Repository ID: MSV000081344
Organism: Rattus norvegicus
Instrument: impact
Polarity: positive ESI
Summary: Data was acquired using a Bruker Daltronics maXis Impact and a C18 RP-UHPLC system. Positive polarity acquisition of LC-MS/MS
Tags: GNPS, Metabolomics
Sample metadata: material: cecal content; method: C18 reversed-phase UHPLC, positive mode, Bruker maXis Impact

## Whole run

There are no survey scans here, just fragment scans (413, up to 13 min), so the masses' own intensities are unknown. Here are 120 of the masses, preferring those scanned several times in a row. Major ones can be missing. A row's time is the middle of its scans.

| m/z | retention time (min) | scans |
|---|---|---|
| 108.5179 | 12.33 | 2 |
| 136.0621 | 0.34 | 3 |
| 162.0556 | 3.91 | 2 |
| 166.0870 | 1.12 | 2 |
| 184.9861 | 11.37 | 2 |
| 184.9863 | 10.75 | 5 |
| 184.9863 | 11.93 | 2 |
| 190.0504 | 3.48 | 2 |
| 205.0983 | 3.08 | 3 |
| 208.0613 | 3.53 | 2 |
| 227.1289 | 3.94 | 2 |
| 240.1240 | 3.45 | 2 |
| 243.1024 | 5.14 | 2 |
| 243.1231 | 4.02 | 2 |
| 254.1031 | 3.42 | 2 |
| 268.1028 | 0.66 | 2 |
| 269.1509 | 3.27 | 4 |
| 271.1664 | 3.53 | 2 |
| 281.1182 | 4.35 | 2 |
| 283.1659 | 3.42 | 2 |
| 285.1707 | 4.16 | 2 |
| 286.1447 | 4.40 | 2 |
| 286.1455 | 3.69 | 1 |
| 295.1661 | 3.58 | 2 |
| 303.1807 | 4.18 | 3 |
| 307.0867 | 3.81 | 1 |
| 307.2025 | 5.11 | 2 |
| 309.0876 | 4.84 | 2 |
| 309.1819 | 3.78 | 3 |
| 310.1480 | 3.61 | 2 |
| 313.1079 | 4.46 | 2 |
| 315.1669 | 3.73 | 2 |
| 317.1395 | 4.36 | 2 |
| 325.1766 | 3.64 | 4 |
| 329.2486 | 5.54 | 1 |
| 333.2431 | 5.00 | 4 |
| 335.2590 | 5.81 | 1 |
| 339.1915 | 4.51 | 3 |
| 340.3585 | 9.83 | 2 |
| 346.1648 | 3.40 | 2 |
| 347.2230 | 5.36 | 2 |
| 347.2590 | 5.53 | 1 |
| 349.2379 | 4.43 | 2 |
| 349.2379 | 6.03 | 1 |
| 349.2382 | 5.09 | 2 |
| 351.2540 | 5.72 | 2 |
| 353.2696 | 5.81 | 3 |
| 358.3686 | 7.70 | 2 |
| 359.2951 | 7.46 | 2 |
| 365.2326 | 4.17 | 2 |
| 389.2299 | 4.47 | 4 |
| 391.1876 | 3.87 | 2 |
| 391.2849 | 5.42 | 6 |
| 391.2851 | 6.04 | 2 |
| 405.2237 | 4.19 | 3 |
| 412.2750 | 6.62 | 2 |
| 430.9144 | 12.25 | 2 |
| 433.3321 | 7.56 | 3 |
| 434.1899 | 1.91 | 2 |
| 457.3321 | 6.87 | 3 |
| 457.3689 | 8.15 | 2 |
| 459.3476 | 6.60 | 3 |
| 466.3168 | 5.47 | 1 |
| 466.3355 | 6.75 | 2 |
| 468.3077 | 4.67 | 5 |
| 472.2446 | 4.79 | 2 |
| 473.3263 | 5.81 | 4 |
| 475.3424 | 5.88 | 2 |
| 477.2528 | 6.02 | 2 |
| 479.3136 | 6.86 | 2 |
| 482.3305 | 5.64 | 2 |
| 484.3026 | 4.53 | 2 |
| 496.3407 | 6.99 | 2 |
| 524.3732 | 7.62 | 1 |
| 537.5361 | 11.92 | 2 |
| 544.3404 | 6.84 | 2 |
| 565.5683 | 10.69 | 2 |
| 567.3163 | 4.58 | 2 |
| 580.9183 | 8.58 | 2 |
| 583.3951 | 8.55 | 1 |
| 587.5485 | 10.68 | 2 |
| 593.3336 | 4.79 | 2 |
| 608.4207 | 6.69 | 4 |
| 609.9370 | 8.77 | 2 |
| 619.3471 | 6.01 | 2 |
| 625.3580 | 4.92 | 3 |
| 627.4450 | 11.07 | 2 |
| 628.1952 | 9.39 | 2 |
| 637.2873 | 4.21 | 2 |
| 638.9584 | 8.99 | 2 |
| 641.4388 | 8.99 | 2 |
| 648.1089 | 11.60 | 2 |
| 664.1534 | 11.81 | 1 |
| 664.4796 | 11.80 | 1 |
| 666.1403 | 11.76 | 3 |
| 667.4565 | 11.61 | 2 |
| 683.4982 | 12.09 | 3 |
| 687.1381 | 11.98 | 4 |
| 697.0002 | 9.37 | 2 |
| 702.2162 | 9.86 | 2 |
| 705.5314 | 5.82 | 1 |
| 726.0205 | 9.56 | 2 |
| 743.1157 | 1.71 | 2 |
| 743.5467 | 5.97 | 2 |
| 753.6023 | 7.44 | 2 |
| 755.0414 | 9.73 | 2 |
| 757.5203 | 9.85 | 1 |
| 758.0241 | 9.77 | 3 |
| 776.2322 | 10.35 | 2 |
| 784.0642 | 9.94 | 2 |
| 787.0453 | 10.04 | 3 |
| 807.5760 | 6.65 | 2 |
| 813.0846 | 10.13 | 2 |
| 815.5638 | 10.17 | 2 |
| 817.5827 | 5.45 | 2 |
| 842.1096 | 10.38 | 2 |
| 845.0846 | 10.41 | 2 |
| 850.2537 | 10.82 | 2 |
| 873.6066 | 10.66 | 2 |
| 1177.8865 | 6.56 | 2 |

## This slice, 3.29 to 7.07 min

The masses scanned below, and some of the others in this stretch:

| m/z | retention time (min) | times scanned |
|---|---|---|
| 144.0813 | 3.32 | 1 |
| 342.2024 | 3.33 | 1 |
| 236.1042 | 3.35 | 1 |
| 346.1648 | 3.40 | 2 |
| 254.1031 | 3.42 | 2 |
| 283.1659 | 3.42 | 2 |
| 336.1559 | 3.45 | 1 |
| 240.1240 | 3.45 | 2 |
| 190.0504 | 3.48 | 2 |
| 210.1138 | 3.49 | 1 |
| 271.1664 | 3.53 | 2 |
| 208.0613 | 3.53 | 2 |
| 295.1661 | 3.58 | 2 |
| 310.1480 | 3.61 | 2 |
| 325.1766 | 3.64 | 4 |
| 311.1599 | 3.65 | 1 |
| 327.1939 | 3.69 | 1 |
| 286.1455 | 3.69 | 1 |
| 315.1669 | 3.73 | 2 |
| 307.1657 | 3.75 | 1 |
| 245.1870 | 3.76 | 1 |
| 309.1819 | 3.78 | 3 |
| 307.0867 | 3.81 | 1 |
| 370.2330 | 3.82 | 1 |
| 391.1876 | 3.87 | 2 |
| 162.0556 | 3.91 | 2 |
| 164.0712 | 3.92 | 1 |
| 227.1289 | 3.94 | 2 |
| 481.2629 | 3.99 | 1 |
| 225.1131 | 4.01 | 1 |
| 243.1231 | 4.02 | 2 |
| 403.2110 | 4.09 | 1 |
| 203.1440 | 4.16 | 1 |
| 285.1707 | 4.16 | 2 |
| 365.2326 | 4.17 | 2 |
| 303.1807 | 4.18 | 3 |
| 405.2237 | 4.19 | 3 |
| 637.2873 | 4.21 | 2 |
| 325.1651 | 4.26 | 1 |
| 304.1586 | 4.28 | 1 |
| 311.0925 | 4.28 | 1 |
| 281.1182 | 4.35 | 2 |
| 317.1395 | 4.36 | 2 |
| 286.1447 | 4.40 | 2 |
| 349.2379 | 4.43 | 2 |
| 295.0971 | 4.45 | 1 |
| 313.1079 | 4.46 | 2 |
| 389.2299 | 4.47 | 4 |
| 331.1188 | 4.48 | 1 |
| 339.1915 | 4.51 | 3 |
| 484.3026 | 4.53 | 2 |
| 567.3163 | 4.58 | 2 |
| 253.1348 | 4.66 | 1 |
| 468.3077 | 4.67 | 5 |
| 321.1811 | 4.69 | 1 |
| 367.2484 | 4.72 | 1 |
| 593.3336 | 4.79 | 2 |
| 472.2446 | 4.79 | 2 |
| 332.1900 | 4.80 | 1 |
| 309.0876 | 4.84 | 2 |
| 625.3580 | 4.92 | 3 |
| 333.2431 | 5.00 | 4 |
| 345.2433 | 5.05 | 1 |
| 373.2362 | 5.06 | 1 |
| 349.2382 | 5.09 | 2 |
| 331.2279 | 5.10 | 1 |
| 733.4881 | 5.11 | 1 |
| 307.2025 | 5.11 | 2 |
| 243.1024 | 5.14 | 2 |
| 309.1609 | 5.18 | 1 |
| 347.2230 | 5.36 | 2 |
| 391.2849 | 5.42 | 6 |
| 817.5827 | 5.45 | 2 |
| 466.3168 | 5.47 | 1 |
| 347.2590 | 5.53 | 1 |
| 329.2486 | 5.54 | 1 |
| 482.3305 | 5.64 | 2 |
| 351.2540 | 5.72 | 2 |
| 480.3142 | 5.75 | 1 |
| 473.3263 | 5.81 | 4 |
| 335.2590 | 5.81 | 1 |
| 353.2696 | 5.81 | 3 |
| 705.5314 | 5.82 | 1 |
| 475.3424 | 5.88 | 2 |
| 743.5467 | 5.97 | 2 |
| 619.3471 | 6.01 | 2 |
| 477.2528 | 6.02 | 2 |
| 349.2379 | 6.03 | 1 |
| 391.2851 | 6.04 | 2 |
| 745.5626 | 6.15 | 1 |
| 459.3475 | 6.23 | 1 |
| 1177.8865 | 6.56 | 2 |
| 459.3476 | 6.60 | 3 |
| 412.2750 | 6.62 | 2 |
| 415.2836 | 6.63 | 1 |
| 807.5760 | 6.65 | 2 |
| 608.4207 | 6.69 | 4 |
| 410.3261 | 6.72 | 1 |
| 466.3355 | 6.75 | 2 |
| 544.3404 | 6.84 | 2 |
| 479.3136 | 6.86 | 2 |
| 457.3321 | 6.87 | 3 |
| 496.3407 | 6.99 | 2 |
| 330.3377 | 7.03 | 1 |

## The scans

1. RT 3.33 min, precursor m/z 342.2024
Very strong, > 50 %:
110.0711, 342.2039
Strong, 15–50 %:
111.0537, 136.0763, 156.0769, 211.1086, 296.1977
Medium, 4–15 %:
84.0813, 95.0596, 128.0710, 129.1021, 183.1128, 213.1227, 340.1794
Ion formula probably C16H28N3O5+.
Assigned peaks:
- 342.2039 precursor
- 296.1977 C15H26N3O3+
- 213.1227 C10H17N2O3+
- 211.1086 C10H15N2O3+
- 183.1128 C9H15N2O2+
- 156.0769 C6H10N3O2+
- 136.0763 C8H10NO+
- 129.1021 C6H13N2O+
- 128.0710 C6H10NO2+
- 110.0711 C5H8N3+
- 95.0596 C5H7N2+
- 84.0813 C5H10N+

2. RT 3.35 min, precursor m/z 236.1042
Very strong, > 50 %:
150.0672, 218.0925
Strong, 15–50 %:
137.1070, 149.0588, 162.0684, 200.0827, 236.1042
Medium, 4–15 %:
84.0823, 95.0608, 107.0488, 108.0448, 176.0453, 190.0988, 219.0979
Likely formula C11H13N3O3 ([M+H]+, ion C11H14N3O3+). Likely class: Carboxylic acids and derivatives.
Structure candidates for C11H13N3O3 [M+H]+, most likely first:
- O=C(O)CCCNc1nc2ccc(O)cc2[nH]1 (in silico), p=0.18
- none of these, p=0.82
Assigned peaks:
- 236.1042 precursor
- 218.0925 C11H12N3O2+
- 200.0827 C11H10N3O+
- 190.0988 C10H12N3O+
- 176.0453 C8H6N3O2+
- 162.0684 C10H10O2+•
- 150.0672 C7H8N3O+
- 149.0588 C7H7N3O+•
- 137.1070 C8H13N2+
- 108.0448 C6H6NO+
- 107.0488 C7H7O+
- 95.0608 C5H7N2+

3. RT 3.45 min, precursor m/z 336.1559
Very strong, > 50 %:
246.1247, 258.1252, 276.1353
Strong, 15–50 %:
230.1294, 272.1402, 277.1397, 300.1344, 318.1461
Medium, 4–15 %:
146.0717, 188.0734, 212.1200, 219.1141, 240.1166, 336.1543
Likely formula C16H21N3O5 ([M+H]+, ion C16H22N3O5+).
Assigned peaks:
- 336.1543 precursor
- 318.1461 C16H20N3O4+
- 300.1344 C16H18N3O3+
- 276.1353 C14H18N3O3+
- 272.1402 C15H18N3O2+
- 258.1252 C14H16N3O2+
- 246.1247 C13H16N3O2+
- 230.1294 C13H16N3O+
- 219.1141 C12H15N2O2+
- 146.0717 C8H8N3+

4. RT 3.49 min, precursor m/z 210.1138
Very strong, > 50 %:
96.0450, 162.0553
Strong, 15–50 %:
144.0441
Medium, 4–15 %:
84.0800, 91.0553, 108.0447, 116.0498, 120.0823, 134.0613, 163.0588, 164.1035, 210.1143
The ion is C11H16NO3+.
Assigned peaks:
- 210.1143 precursor
- 162.0553 C9H8NO2+
- 144.0441 C9H6NO+
- 134.0613 C8H8NO+
- 116.0498 C8H6N+
- 108.0447 C6H6NO+
- 96.0450 C5H6NO+
- 91.0553 C7H7+
- 84.0800 C5H10N+

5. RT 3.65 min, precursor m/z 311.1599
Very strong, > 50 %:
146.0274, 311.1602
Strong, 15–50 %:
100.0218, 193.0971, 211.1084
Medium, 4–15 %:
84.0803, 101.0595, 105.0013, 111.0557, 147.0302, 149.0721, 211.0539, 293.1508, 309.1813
Neutral losses: H2O to 293.1508. Fragments with one fitting formula: 111.0557 C5H7N2O+, 84.0803 C5H10N+. Formula: undetermined. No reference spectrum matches.

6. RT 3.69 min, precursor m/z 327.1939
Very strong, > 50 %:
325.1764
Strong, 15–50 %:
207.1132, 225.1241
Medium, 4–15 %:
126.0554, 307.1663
Formula: undetermined. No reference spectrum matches.

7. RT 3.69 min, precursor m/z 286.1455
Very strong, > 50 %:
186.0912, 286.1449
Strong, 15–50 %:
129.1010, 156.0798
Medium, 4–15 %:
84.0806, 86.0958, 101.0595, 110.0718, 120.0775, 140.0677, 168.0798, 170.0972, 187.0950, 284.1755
Ion formula probably C17H20NO3+. The call may need more than this one scan.
Assigned peaks:
- 286.1449 precursor
- 186.0912 C12H12NO+
- 170.0972 C12H12N+
- 101.0595 C5H9O2+
- 86.0958 C5H12N+
- 84.0806 C5H10N+

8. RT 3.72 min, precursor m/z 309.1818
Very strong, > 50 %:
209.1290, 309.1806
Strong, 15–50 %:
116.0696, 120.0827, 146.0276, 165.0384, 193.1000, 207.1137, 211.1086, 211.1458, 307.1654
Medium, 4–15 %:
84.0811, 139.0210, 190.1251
Fragments with one fitting formula: 84.0811 C5H10N+. Often a marker: 84.0811 (lysine or pipecolate immonium); isomers are possible. Formula: undetermined. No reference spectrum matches.

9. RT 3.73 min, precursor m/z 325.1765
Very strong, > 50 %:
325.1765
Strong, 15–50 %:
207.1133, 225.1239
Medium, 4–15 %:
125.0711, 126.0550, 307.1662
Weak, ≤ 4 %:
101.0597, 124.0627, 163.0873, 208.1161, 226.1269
Ion formula probably C16H25N2O5+. The call may need more than this one scan.
Assigned peaks:
- 325.1765 precursor
- 307.1662 C16H23N2O4+
- 225.1239 C11H17N2O3+
- 207.1133 C11H15N2O2+
- 163.0873 C9H11N2O+
- 126.0550 C6H8NO2+
- 125.0711 C6H9N2O+
- 101.0597 C5H9O2+

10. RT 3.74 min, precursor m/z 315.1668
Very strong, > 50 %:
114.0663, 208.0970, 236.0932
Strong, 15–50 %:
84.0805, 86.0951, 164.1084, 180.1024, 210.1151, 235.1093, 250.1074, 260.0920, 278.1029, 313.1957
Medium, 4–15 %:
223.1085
Fragments with one fitting formula: 84.0805 C5H10N+. Often a marker: 84.0805 (lysine or pipecolate immonium); isomers are possible. Formula: undetermined. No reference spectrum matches.

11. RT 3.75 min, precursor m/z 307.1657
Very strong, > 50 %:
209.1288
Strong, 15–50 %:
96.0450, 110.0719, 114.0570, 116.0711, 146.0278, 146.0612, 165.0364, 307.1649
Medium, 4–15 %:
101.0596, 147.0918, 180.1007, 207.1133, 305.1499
Ion formula probably C16H23N2O4+. The call may need more than this one scan.
Assigned peaks:
- 307.1649 precursor
- 209.1288 C11H17N2O2+
- 207.1133 C11H15N2O2+
- 147.0918 C9H11N2+
- 146.0612 C9H8NO+
- 116.0711 C5H10NO2+
- 101.0596 C5H9O2+
- 96.0450 C5H6NO+

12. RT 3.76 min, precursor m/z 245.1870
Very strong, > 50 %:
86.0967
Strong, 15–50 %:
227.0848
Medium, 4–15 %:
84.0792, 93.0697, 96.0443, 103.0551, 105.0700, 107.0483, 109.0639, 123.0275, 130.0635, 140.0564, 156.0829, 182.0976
Likely formula C12H24N2O3 ([M+H]+, ion C12H25N2O3+). Likely class: Carboxylic acids and derivatives.
Assigned peaks:
- 107.0483 C7H7O+
- 105.0700 C8H9+
- 103.0551 C8H7+
- 96.0443 C5H6NO+
- 93.0697 C7H9+
- 86.0967 C5H12N+

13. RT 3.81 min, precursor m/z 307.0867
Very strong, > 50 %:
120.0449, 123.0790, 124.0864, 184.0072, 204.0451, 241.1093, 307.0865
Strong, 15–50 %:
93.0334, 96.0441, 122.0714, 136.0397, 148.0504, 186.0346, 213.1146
[M+H]+ of C13H14N4O3S, probably Cc1cc(C)nc(NS(=O)(=O)c2ccc(NC=O)cc2)n1. Likely class: Benzene and substituted derivatives.
Structure candidates for C13H14N4O3S [M+H]+, most likely first:
- Cc1cc(C)nc(NS(=O)(=O)c2ccc(NC=O)cc2)n1, p=0.71
- none of these, p=0.29
Assigned peaks:
- 307.0865 precursor
- 241.1093 C13H13N4O+
- 213.1146 C12H13N4+
- 204.0451 C6H10N3O3S+
- 184.0072 C7H6NO3S+ (*S(=O)(=O)c1ccc(NC=O)cc1)
- 148.0504 C7H6N3O+
- 136.0397 C7H6NO2+
- 124.0864 C6H10N3+ (*Nc1nc(C)cc(C)n1)
- 123.0790 C6H9N3+•
- 122.0714 C6H8N3+ (*Nc1nc(C)cc(C)n1)
- 120.0449 C7H6NO+ (*c1ccc(NC=O)cc1)
- 96.0441 C5H6NO+
- 93.0334 C6H5O+

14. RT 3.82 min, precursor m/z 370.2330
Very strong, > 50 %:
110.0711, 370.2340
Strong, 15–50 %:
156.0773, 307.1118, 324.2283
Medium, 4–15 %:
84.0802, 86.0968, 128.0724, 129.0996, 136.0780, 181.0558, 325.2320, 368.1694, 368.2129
Ion formula probably C18H32N3O5+.
Assigned peaks:
- 370.2340 precursor
- 324.2283 C17H30N3O3+
- 156.0773 C6H10N3O2+
- 110.0711 C5H8N3+
- 86.0968 C5H12N+
- 84.0802 C5H10N+

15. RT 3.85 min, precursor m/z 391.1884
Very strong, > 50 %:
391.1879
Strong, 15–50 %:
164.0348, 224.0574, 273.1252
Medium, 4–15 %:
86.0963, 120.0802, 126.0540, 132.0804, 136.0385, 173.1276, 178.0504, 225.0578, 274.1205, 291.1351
Fragments with one fitting formula: 132.0804 C9H10N+, 86.0963 C5H12N+. Often a marker: 86.0963 (leucine or isoleucine immonium); isomers are possible. Formula: undetermined. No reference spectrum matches.

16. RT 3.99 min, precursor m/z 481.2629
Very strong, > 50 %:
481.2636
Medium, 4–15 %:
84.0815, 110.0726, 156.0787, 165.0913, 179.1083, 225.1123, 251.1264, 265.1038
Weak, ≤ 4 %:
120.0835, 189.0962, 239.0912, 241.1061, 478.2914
Fragments with one fitting formula: 84.0815 C5H10N+. Often a marker: 84.0815 (lysine or pipecolate immonium); isomers are possible. Formula: undetermined. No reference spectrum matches.

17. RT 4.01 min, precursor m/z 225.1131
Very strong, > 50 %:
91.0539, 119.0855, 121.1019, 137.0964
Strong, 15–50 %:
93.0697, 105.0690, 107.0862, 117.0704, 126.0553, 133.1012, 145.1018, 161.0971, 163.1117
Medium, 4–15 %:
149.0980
The ion is C12H17O4+.
Assigned peaks:
- 163.1117 C11H15O+
- 161.0971 C11H13O+
- 145.1018 C11H13+
- 137.0964 C9H13O+
- 133.1012 C10H13+
- 121.1019 C9H13+
- 119.0855 C9H11+
- 117.0704 C9H9+
- 107.0862 C8H11+
- 105.0690 C8H9+
- 93.0697 C7H9+
- 91.0539 C7H7+

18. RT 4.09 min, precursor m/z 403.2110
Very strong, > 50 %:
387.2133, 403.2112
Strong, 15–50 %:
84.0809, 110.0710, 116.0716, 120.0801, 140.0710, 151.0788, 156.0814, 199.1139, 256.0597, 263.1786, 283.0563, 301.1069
Fragments with one fitting formula: 156.0814 C11H10N+, 116.0716 C5H10NO2+, 110.0710 C5H8N3+, 84.0809 C5H10N+. Often a marker: 110.0710 (histidine immonium), 84.0809 (lysine or pipecolate immonium); isomers are possible. Formula: undetermined. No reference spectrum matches.

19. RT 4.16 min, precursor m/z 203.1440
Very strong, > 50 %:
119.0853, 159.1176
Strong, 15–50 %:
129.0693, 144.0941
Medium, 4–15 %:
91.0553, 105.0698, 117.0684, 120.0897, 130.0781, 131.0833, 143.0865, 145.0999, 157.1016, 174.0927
The ion is C14H19O+.
Assigned peaks:
- 159.1176 C12H15+
- 157.1016 C12H13+
- 144.0941 C11H12+•
- 143.0865 C11H11+
- 129.0693 C10H9+
- 119.0853 C9H11+
- 105.0698 C8H9+
- 91.0553 C7H7+

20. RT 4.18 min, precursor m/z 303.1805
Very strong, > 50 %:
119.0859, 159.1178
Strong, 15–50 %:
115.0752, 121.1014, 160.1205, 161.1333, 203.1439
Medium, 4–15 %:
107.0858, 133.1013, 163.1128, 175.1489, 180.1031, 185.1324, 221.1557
Likely formula C15H26O6 ([M+H]+, ion C15H27O6+).
Assigned peaks:
- 203.1439 C14H19O+
- 185.1324 C14H17+
- 175.1489 C13H19+
- 163.1128 C11H15O+
- 161.1333 C12H17+
- 159.1178 C12H15+
- 133.1013 C10H13+
- 121.1014 C9H13+
- 119.0859 C9H11+
- 115.0752 C6H11O2+
- 107.0858 C8H11+

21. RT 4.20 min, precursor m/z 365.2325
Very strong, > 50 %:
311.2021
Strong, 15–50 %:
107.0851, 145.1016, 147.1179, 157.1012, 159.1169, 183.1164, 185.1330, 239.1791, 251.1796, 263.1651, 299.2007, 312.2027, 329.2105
Likely formula C21H32O5 ([M+H]+, ion C21H33O5+). Likely class: Steroids and steroid derivatives.
Structure candidates for C21H32O5 [M+H]+, most likely first:
- Tetrahydrocortisone, CC12CCC(O)CC1CCC1C2C(=O)CC2(C)C1CCC2(O)C(=O)CO, p=0.49
- 3a,11b,21-Trihydroxy-20-oxo-5b-pregnan-18-al, CC12CCC(O)CC1CCC1C2C(O)CC2(C=O)C(C(=O)CO)CCC12, p=0.23
- Tetrahydroaldosterone, CC12CCC(O)CC1CCC1C2C2CC3(C(O)O2)C(C(=O)CO)CCC13, p=0.09
- none of these, p=0.19
Assigned peaks:
- 329.2105 C21H29O3+
- 311.2021 C21H27O2+
- 299.2007 C20H27O2+
- 263.1651 C16H23O3+
- 251.1796 C19H23+
- 239.1791 C18H23+
- 185.1330 C14H17+
- 183.1164 C14H15+
- 159.1169 C12H15+
- 157.1012 C12H13+
- 147.1179 C11H15+
- 145.1016 C11H13+
- 107.0851 C8H11+

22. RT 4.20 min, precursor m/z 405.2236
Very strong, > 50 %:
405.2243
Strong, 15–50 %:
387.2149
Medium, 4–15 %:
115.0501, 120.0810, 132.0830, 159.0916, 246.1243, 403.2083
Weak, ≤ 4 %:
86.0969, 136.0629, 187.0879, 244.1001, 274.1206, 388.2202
Neutral losses: H2O to 387.2149. Fragments with one fitting formula: 159.0916 C10H11N2+, 120.0810 C8H10N+, 115.0501 C4H7N2O2+, 86.0969 C5H12N+. Often a marker: 159.0916 (tryptophan immonium), 120.0810 (phenylalanine immonium); isomers are possible. Formula: undetermined. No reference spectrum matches.

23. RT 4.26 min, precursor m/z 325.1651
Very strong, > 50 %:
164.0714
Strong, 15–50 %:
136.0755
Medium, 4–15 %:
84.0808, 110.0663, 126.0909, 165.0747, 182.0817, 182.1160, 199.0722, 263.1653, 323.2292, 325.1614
Appears at about the same time as scan 20, and the two masses fit one molecule, C15H26O6, as [M+H]+ there and [M+Na]+ here. The ion is then C15H26NaO6+.

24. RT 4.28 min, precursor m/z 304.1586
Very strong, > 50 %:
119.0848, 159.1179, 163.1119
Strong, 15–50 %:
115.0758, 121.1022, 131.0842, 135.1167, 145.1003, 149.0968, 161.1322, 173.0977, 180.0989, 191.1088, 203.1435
Fragments with one fitting formula: 161.1322 C12H17+, 159.1179 C12H15+, 135.1167 C10H15+, 121.1022 C9H13+. Formula: undetermined. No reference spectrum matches.

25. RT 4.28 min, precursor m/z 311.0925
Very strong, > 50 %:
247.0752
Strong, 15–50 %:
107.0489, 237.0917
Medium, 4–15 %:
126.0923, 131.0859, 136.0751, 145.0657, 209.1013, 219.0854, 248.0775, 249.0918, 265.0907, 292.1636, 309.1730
The ion is C18H15O5+. A better scan would help confirm this.
Assigned peaks:
- 249.0918 C17H13O2+
- 247.0752 C17H11O2+
- 237.0917 C16H13O2+
- 145.0657 C10H9O+
- 131.0859 C10H11+
- 107.0489 C7H7O+

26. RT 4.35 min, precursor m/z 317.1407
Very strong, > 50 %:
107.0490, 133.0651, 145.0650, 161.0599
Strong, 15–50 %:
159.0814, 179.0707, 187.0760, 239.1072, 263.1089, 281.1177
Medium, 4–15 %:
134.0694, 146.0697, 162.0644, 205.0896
Likely formula C18H20O5 ([M+H]+, ion C18H21O5+).
Assigned peaks:
- 281.1177 C18H17O3+
- 263.1089 C18H15O2+
- 239.1072 C16H15O2+
- 187.0760 C12H11O2+
- 179.0707 C10H11O3+
- 161.0599 C10H9O2+
- 159.0814 C11H11O+
- 145.0650 C10H9O+
- 133.0651 C9H9O+
- 107.0490 C7H7O+

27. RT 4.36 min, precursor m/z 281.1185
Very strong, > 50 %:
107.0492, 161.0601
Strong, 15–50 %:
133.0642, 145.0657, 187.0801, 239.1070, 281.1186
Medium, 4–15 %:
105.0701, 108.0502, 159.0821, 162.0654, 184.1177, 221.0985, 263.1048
Elutes with scan 26, and the two masses fit one molecule, C18H20O5, as [M+H]+ there and [M+H-2H2O]+ here. That would make the ion C18H17O3+.
Structure candidates, most likely first:
- Enterolactone, O=C1OCC(Cc2cccc(O)c2)C1Cc1cccc(O)c1 as [M+H-H2O]+, p=0.24
- O=CC(=Cc1ccc(O)cc1)CC=Cc1ccc(O)cc1 as [M+H]+, p=0.09
- none of these, p=0.67
Assigned peaks:
- 281.1186 precursor
- 239.1070 C16H15O2+
- 161.0601 C10H9O2+
- 145.0657 C10H9O+
- 133.0642 C9H9O+
- 107.0492 C7H7O+
- 105.0701 C8H9+

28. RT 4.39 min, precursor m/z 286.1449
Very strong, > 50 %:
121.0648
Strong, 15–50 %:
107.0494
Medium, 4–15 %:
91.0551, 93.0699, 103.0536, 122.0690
The ion is C17H20NO3+.
Assigned peaks:
- 121.0648 C8H9O+
- 107.0494 C7H7O+
- 103.0536 C8H7+
- 93.0699 C7H9+
- 91.0551 C7H7+

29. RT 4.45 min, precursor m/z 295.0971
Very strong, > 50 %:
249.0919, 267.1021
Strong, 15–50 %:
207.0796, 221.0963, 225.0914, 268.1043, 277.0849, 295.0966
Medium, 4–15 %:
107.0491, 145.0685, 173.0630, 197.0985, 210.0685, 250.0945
The ion is C18H15O4+.
Assigned peaks:
- 295.0966 precursor
- 277.0849 C18H13O3+
- 267.1021 C17H15O3+
- 249.0919 C17H13O2+
- 225.0914 C15H13O2+
- 221.0963 C16H13O+
- 207.0796 C15H11O+
- 107.0491 C7H7O+

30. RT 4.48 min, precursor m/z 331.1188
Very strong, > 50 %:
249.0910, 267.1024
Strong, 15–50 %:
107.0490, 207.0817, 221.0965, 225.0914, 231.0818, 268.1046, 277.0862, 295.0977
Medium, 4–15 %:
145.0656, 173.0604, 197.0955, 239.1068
Likely formula C18H18O6 ([M+H]+, ion C18H19O6+).
Assigned peaks:
- 295.0977 C18H15O4+
- 277.0862 C18H13O3+
- 267.1024 C17H15O3+
- 249.0910 C17H13O2+
- 239.1068 C16H15O2+
- 231.0818 C17H11O+
- 225.0914 C15H13O2+
- 221.0965 C16H13O+
- 207.0817 C15H11O+
- 197.0955 C14H13O+
- 173.0604 C11H9O2+
- 145.0656 C10H9O+
- 107.0490 C7H7O+

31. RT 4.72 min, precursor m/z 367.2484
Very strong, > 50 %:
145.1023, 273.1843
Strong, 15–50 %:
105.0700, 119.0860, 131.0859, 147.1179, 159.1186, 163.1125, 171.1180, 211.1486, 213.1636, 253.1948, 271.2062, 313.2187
Likely formula C21H34O5 ([M+H]+, ion C21H35O5+). Likely class: Steroids and steroid derivatives.
Structure candidates for C21H34O5 [M+H]+, most likely first:
- CC12CCC(O)CC1CCC1C2C(O)CC2(C)C1CCC2(O)C(=O)CO, p=0.28
- CC(=O)C1C(O)CC2C3CC(O)C4(O)CC(O)CCC4(C)C3CCC21C, p=0.04
- CC(=O)C1(O)C(O)CC2C3CC(O)C4CC(O)CCC4(C)C3CCC21C (in silico), p=0.03
- none of these, p=0.65
Assigned peaks:
- 313.2187 C21H29O2+
- 273.1843 C18H25O2+
- 271.2062 C19H27O+
- 253.1948 C19H25+
- 171.1180 C13H15+
- 163.1125 C11H15O+
- 147.1179 C11H15+
- 145.1023 C11H13+
- 131.0859 C10H11+
- 119.0860 C9H11+
- 105.0700 C8H9+

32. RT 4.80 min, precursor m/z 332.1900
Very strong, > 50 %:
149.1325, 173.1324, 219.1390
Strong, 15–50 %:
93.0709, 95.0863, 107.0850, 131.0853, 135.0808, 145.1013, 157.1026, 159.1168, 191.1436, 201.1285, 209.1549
The ion is C16H30NO4S+.
Assigned peaks:
- 219.1390 C14H19O2+
- 209.1549 C13H21O2+
- 201.1285 C14H17O+
- 191.1436 C13H19O+
- 173.1324 C13H17+
- 159.1168 C12H15+
- 157.1026 C12H13+
- 149.1325 C11H17+
- 145.1013 C11H13+
- 135.0808 C9H11O+
- 131.0853 C10H11+
- 107.0850 C8H11+
- 95.0863 C7H11+
- 93.0709 C7H9+

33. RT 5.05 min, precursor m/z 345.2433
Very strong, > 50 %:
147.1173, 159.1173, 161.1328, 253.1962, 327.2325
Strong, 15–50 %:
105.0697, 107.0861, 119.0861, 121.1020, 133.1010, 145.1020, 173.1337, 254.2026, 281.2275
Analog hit: 3-alpha-7-beta-12-keto | CC(CCC(=O)O)C1CCC2C3C(O)CC4CC(O)CCC4(C)C3CC(=O)C12C | [M+H-2H2O]+ | delta -26.0157 | -C2H2. Ion formula C22H33O3+. The scaffold is a hypothesis.
Assigned peaks:
- 327.2325 C22H31O2+
- 281.2275 C21H29+
- 253.1962 C19H25+
- 173.1337 C13H17+
- 161.1328 C12H17+
- 159.1173 C12H15+
- 147.1173 C11H15+
- 145.1020 C11H13+
- 133.1010 C10H13+
- 121.1020 C9H13+
- 119.0861 C9H11+
- 107.0861 C8H11+
- 105.0697 C8H9+

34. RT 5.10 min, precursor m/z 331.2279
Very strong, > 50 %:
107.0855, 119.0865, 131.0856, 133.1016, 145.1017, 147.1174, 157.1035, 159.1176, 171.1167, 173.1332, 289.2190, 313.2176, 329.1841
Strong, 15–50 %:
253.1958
The ion is C21H31O3+.
Assigned peaks:
- 313.2176 C21H29O2+
- 253.1958 C19H25+
- 173.1332 C13H17+
- 171.1167 C13H15+
- 159.1176 C12H15+
- 147.1174 C11H15+
- 145.1017 C11H13+
- 133.1016 C10H13+
- 131.0856 C10H11+
- 119.0865 C9H11+
- 107.0855 C8H11+

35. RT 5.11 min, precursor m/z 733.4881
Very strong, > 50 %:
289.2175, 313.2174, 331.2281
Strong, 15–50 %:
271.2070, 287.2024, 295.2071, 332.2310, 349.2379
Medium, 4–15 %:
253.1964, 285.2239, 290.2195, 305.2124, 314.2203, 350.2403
The ion is C42H69O10+.
Assigned peaks:
- 349.2379 C21H33O4+
- 331.2281 C21H31O3+
- 313.2174 C21H29O2+
- 305.2124 C19H29O3+
- 295.2071 C21H27O+
- 289.2175 C19H29O2+
- 287.2024 C19H27O2+
- 285.2239 C20H29O+
- 271.2070 C19H27O+
- 253.1964 C19H25+

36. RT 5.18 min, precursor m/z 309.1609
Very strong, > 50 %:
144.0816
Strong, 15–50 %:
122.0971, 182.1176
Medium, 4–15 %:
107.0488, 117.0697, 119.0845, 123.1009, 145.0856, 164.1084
Likely formula C19H20N2O2 ([M+H]+, ion C19H21N2O2+). Likely class: Indoles and derivatives.
Structure candidates for C19H20N2O2 [M+H]+, most likely first:
- 3-(4-hydroxyphenyl)-N-[2-(1H-indol-3-yl)ethyl]propanamide, O=C(CCc1ccc(O)cc1)NCCc1c[nH]c2ccccc12 (in silico), p=0.17
- none of these, p=0.83
Assigned peaks:
- 182.1176 C10H16NO2+
- 164.1084 C10H14NO+
- 144.0816 C10H10N+
- 122.0971 C8H12N+
- 117.0697 C9H9+
- 107.0488 C7H7O+

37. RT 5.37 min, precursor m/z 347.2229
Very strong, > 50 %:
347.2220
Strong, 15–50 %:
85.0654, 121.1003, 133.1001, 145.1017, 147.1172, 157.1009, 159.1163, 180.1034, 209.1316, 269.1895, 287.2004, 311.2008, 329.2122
Likely formula C21H30O4 ([M+H]+, ion C21H31O4+).
Structure candidates for C21H30O4 [M+H]+, most likely first:
- 17alpha-hydroxy-5alpha-pregnan-3,11,20-trione, CC(=O)C1(O)CCC2C3CCC4CC(=O)CCC4(C)C3C(=O)CC21C, p=0.20
- 21-hydroxy-5beta-pregnane-3,11,20-trione, CC12CC(=O)C3C(CCC4CC(=O)CCC43C)C1CCC2C(=O)CO, p=0.15
- CC(=O)C1CCC2C3CC(=O)C4CC(=O)C(O)CC4(C)C3CCC12C, p=0.06
- CC(=O)OC1CCC2(C)C3CCC4(C)C(=O)CCC4C3CC3OC32C1, p=0.04
- CC(=O)OC1CCC2(C)C(CCC3C4CCC(=O)C4(C)CC(=O)C32)C1, p=0.04
- none of these, p=0.51
Assigned peaks:
- 347.2220 precursor
- 329.2122 C21H29O3+
- 311.2008 C21H27O2+
- 287.2004 C19H27O2+
- 269.1895 C19H25O+
- 159.1163 C12H15+
- 157.1009 C12H13+
- 147.1172 C11H15+
- 145.1017 C11H13+
- 121.1003 C9H13+
- 85.0654 C5H9O+

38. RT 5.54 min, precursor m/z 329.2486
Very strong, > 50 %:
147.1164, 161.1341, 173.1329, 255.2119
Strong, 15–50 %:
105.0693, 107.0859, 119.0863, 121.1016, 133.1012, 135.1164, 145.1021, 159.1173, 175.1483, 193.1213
The ion is C22H33O2+. Likely class: Steroids and steroid derivatives.
Assigned peaks:
- 255.2119 C19H27+
- 175.1483 C13H19+
- 173.1329 C13H17+
- 159.1173 C12H15+
- 147.1164 C11H15+
- 145.1021 C11H13+
- 135.1164 C10H15+
- 133.1012 C10H13+
- 121.1016 C9H13+
- 119.0863 C9H11+
- 107.0859 C8H11+
- 105.0693 C8H9+

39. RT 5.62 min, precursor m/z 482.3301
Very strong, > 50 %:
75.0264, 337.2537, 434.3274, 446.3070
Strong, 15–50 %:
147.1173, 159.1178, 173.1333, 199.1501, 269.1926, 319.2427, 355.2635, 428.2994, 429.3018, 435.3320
Likely formula C27H47NO4S ([M+H]+, ion C27H48NO4S+). Likely class: Steroids and steroid derivatives.
Structure candidates for C27H47NO4S [M+H]+, most likely first:
- CSCCNC(=O)CCC(C)C1CCC2C3C(O)C(O)C4CC(O)CCC4(C)C3CCC12C, p=0.47
- CSCCNC(=O)CCC(C)C1CCC2C3C(O)CC4CC(O)CCC4(C)C3CC(O)C12C, p=0.06
- none of these, p=0.47
Assigned peaks:
- 446.3070 C27H44NO2S+
- 434.3274 C26H44NO4+
- 429.3018 C24H45O4S+
- 428.2994 C27H42NOS+
- 355.2635 C24H35O2+
- 337.2537 C24H33O+
- 319.2427 C24H31+
- 269.1926 C16H29OS+
- 173.1333 C13H17+
- 159.1178 C12H15+
- 147.1173 C11H15+
- 75.0264 C3H7S+

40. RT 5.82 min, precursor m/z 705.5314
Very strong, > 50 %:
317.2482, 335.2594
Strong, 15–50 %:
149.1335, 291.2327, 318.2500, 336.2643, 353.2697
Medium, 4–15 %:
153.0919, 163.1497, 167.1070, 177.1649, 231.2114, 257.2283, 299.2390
The ion is C42H73O8+.
Assigned peaks:
- 353.2697 C21H37O4+
- 335.2594 C21H35O3+
- 317.2482 C21H33O2+
- 299.2390 C21H31O+
- 291.2327 C19H31O2+
- 257.2283 C19H29+
- 231.2114 C17H27+
- 177.1649 C13H21+
- 167.1070 C10H15O2+
- 153.0919 C9H13O2+
- 149.1335 C11H17+

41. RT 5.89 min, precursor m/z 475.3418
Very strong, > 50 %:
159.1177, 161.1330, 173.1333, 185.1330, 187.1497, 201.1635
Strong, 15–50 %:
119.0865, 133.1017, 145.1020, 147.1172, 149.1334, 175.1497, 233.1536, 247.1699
Likely formula C29H46O5 ([M+H]+, ion C29H47O5+). Likely class: Prenol lipids.
Assigned peaks:
- 247.1699 C16H23O2+
- 233.1536 C15H21O2+
- 201.1635 C15H21+
- 187.1497 C14H19+
- 185.1330 C14H17+
- 175.1497 C13H19+
- 173.1333 C13H17+
- 161.1330 C12H17+
- 159.1177 C12H15+
- 149.1334 C11H17+
- 147.1172 C11H15+
- 145.1020 C11H13+
- 133.1017 C10H13+
- 119.0865 C9H11+

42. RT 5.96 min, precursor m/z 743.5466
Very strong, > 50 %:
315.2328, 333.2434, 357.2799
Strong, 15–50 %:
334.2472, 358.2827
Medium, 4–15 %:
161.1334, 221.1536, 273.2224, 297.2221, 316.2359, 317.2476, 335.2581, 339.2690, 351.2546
Fragments with one fitting formula: 161.1334 C12H17+. Tentative formulas, best first: C43H76NaO8+ 0.09. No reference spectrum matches.

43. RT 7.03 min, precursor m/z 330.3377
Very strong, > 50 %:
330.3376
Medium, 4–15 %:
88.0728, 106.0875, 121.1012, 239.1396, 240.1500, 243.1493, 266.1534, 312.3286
The ion is C20H44NO2+.

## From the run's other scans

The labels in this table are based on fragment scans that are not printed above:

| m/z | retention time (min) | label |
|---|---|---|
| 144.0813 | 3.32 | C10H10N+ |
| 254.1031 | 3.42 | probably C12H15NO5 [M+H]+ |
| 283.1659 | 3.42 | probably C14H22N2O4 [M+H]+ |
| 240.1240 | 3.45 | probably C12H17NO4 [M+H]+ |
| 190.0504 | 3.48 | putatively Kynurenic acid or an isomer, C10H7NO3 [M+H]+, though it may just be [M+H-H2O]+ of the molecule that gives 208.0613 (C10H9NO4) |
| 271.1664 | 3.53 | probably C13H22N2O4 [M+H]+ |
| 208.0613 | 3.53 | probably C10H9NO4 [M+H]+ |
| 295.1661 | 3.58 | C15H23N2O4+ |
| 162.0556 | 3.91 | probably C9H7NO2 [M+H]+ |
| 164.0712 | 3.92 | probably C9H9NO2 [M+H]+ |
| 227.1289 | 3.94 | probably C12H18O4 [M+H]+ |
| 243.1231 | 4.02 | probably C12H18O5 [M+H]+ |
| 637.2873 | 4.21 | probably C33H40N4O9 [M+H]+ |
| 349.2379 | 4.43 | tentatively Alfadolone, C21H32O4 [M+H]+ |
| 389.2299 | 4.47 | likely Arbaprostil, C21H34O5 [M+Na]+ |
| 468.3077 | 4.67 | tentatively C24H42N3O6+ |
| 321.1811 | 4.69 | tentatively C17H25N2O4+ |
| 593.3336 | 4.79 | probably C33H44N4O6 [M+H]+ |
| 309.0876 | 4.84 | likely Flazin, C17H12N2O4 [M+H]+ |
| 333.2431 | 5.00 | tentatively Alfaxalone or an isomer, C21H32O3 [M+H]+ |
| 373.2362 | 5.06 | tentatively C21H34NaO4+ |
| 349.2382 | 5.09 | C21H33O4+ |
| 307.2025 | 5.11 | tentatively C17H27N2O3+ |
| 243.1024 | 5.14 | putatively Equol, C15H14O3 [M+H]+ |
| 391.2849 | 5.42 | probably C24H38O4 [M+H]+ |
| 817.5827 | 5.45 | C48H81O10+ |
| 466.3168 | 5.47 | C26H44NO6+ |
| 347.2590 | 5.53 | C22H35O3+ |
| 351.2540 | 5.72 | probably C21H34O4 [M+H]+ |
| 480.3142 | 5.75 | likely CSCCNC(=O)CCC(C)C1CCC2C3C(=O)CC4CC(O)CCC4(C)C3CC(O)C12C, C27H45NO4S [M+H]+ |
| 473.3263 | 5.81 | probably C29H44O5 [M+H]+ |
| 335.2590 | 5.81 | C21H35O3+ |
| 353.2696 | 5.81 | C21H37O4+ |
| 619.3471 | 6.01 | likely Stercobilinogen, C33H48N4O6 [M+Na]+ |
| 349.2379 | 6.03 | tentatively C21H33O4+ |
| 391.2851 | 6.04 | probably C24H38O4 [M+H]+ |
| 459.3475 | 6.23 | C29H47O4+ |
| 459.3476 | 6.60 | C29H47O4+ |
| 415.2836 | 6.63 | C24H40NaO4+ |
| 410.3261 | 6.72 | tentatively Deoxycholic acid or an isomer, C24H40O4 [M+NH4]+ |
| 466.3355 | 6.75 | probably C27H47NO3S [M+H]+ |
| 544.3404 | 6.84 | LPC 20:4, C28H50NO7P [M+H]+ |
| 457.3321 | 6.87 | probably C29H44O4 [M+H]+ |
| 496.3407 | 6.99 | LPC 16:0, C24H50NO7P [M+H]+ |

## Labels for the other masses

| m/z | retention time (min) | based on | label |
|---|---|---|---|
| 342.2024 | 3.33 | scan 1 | tentatively C16H28N3O5+ |
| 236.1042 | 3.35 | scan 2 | probably C11H13N3O3 [M+H]+ |
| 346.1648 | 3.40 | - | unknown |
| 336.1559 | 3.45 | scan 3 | probably C16H21N3O5 [M+H]+ |
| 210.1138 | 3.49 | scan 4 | C11H16NO3+ |
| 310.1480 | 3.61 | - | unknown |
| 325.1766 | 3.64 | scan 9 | tentatively C16H25N2O5+ |
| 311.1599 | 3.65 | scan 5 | unknown |
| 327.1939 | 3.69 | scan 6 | unknown |
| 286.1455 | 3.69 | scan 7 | tentatively C17H20NO3+ |
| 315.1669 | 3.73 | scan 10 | unknown |
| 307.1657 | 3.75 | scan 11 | tentatively C16H23N2O4+ |
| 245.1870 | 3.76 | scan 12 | probably C12H24N2O3 [M+H]+ |
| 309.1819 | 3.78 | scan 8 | unknown |
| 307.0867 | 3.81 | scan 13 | likely Cc1cc(C)nc(NS(=O)(=O)c2ccc(NC=O)cc2)n1, C13H14N4O3S [M+H]+ |
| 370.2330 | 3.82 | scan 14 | tentatively C18H32N3O5+ |
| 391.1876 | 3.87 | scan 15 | unknown |
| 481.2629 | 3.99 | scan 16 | unknown |
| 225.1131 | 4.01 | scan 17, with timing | probably [M+H-H2O]+ of the molecule that gives 243.1231 (C12H18O5) |
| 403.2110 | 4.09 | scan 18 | unknown |
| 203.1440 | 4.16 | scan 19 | C14H19O+ |
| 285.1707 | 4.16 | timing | probably [M+H-H2O]+ of the molecule that gives 303.1807 (C15H26O6) |
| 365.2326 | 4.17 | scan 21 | probably C21H32O5 [M+H]+ |
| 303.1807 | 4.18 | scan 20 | probably C15H26O6 [M+H]+ |
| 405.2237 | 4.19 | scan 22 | unknown |
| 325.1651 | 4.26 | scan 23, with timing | probably [M+Na]+ of the molecule that gives 303.1807 (C15H26O6) |
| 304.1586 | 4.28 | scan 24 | unknown |
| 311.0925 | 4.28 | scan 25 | probably C18H15O5+ |
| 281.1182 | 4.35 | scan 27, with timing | probably [M+H-2H2O]+ of the molecule that gives 317.1395 (C18H20O5) |
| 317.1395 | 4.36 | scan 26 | probably C18H20O5 [M+H]+ |
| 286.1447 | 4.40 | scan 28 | C17H20NO3+ |
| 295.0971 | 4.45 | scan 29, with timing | probably [M+H-2H2O]+ of the molecule that gives 331.1188 (C18H18O6) |
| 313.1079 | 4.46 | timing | probably [M+H-H2O]+ of the molecule that gives 331.1188 (C18H18O6) |
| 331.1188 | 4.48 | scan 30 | probably C18H18O6 [M+H]+ |
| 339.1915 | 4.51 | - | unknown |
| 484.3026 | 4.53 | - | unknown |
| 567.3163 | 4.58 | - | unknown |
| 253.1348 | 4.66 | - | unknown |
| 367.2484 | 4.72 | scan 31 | probably C21H34O5 [M+H]+ |
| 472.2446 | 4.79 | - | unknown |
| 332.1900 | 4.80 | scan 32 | C16H30NO4S+ |
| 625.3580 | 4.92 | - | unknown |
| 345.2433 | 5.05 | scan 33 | C22H33O3+ |
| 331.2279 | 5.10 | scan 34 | C21H31O3+ |
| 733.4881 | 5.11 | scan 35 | C42H69O10+ |
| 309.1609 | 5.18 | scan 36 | probably C19H20N2O2 [M+H]+ |
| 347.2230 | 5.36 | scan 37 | probably C21H30O4 [M+H]+ |
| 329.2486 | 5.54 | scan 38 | C22H33O2+ |
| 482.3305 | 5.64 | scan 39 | probably C27H47NO4S [M+H]+ |
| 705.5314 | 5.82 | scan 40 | C42H73O8+ |
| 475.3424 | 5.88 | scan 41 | probably C29H46O5 [M+H]+ |
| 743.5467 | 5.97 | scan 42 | unknown |
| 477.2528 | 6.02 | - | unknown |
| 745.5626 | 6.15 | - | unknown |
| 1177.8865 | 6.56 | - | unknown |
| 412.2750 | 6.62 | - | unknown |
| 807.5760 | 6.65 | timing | probably [2M+Na]+ of the molecule that gives 410.3261 (tentatively Deoxycholic acid or an isomer) |
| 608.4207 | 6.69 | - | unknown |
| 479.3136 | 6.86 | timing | probably [M+Na]+ of the molecule that gives 457.3321 (C29H44O4) |
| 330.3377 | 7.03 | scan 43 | probably C20H44NO2+ |

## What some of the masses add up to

- At 4.02 min, 2 masses probably come from one molecule, C12H18O5: 243.1231 [M+H]+ and 225.1131 [M+H-H2O]+.
- At 4.18 min, 3 masses probably come from one molecule, C15H26O6: 303.1807 [M+H]+, 325.1651 [M+Na]+ and 285.1707 [M+H-H2O]+.
- At 4.36 min, 2 masses probably come from one molecule, C18H20O5: 317.1395 [M+H]+ and 281.1182 [M+H-2H2O]+.
- At 4.48 min, 3 masses probably come from one molecule, C18H18O6: 331.1188 [M+H]+, 313.1079 [M+H-H2O]+ and 295.0971 [M+H-2H2O]+.
- At 6.72 min, 2 masses probably come from one molecule, tentatively Deoxycholic acid or an isomer (C24H40O4): 410.3261 [M+NH4]+ and 807.5760 [2M+Na]+.
- At 6.87 min, 2 masses probably come from one molecule, C29H44O4: 457.3321 [M+H]+ and 479.3136 [M+Na]+.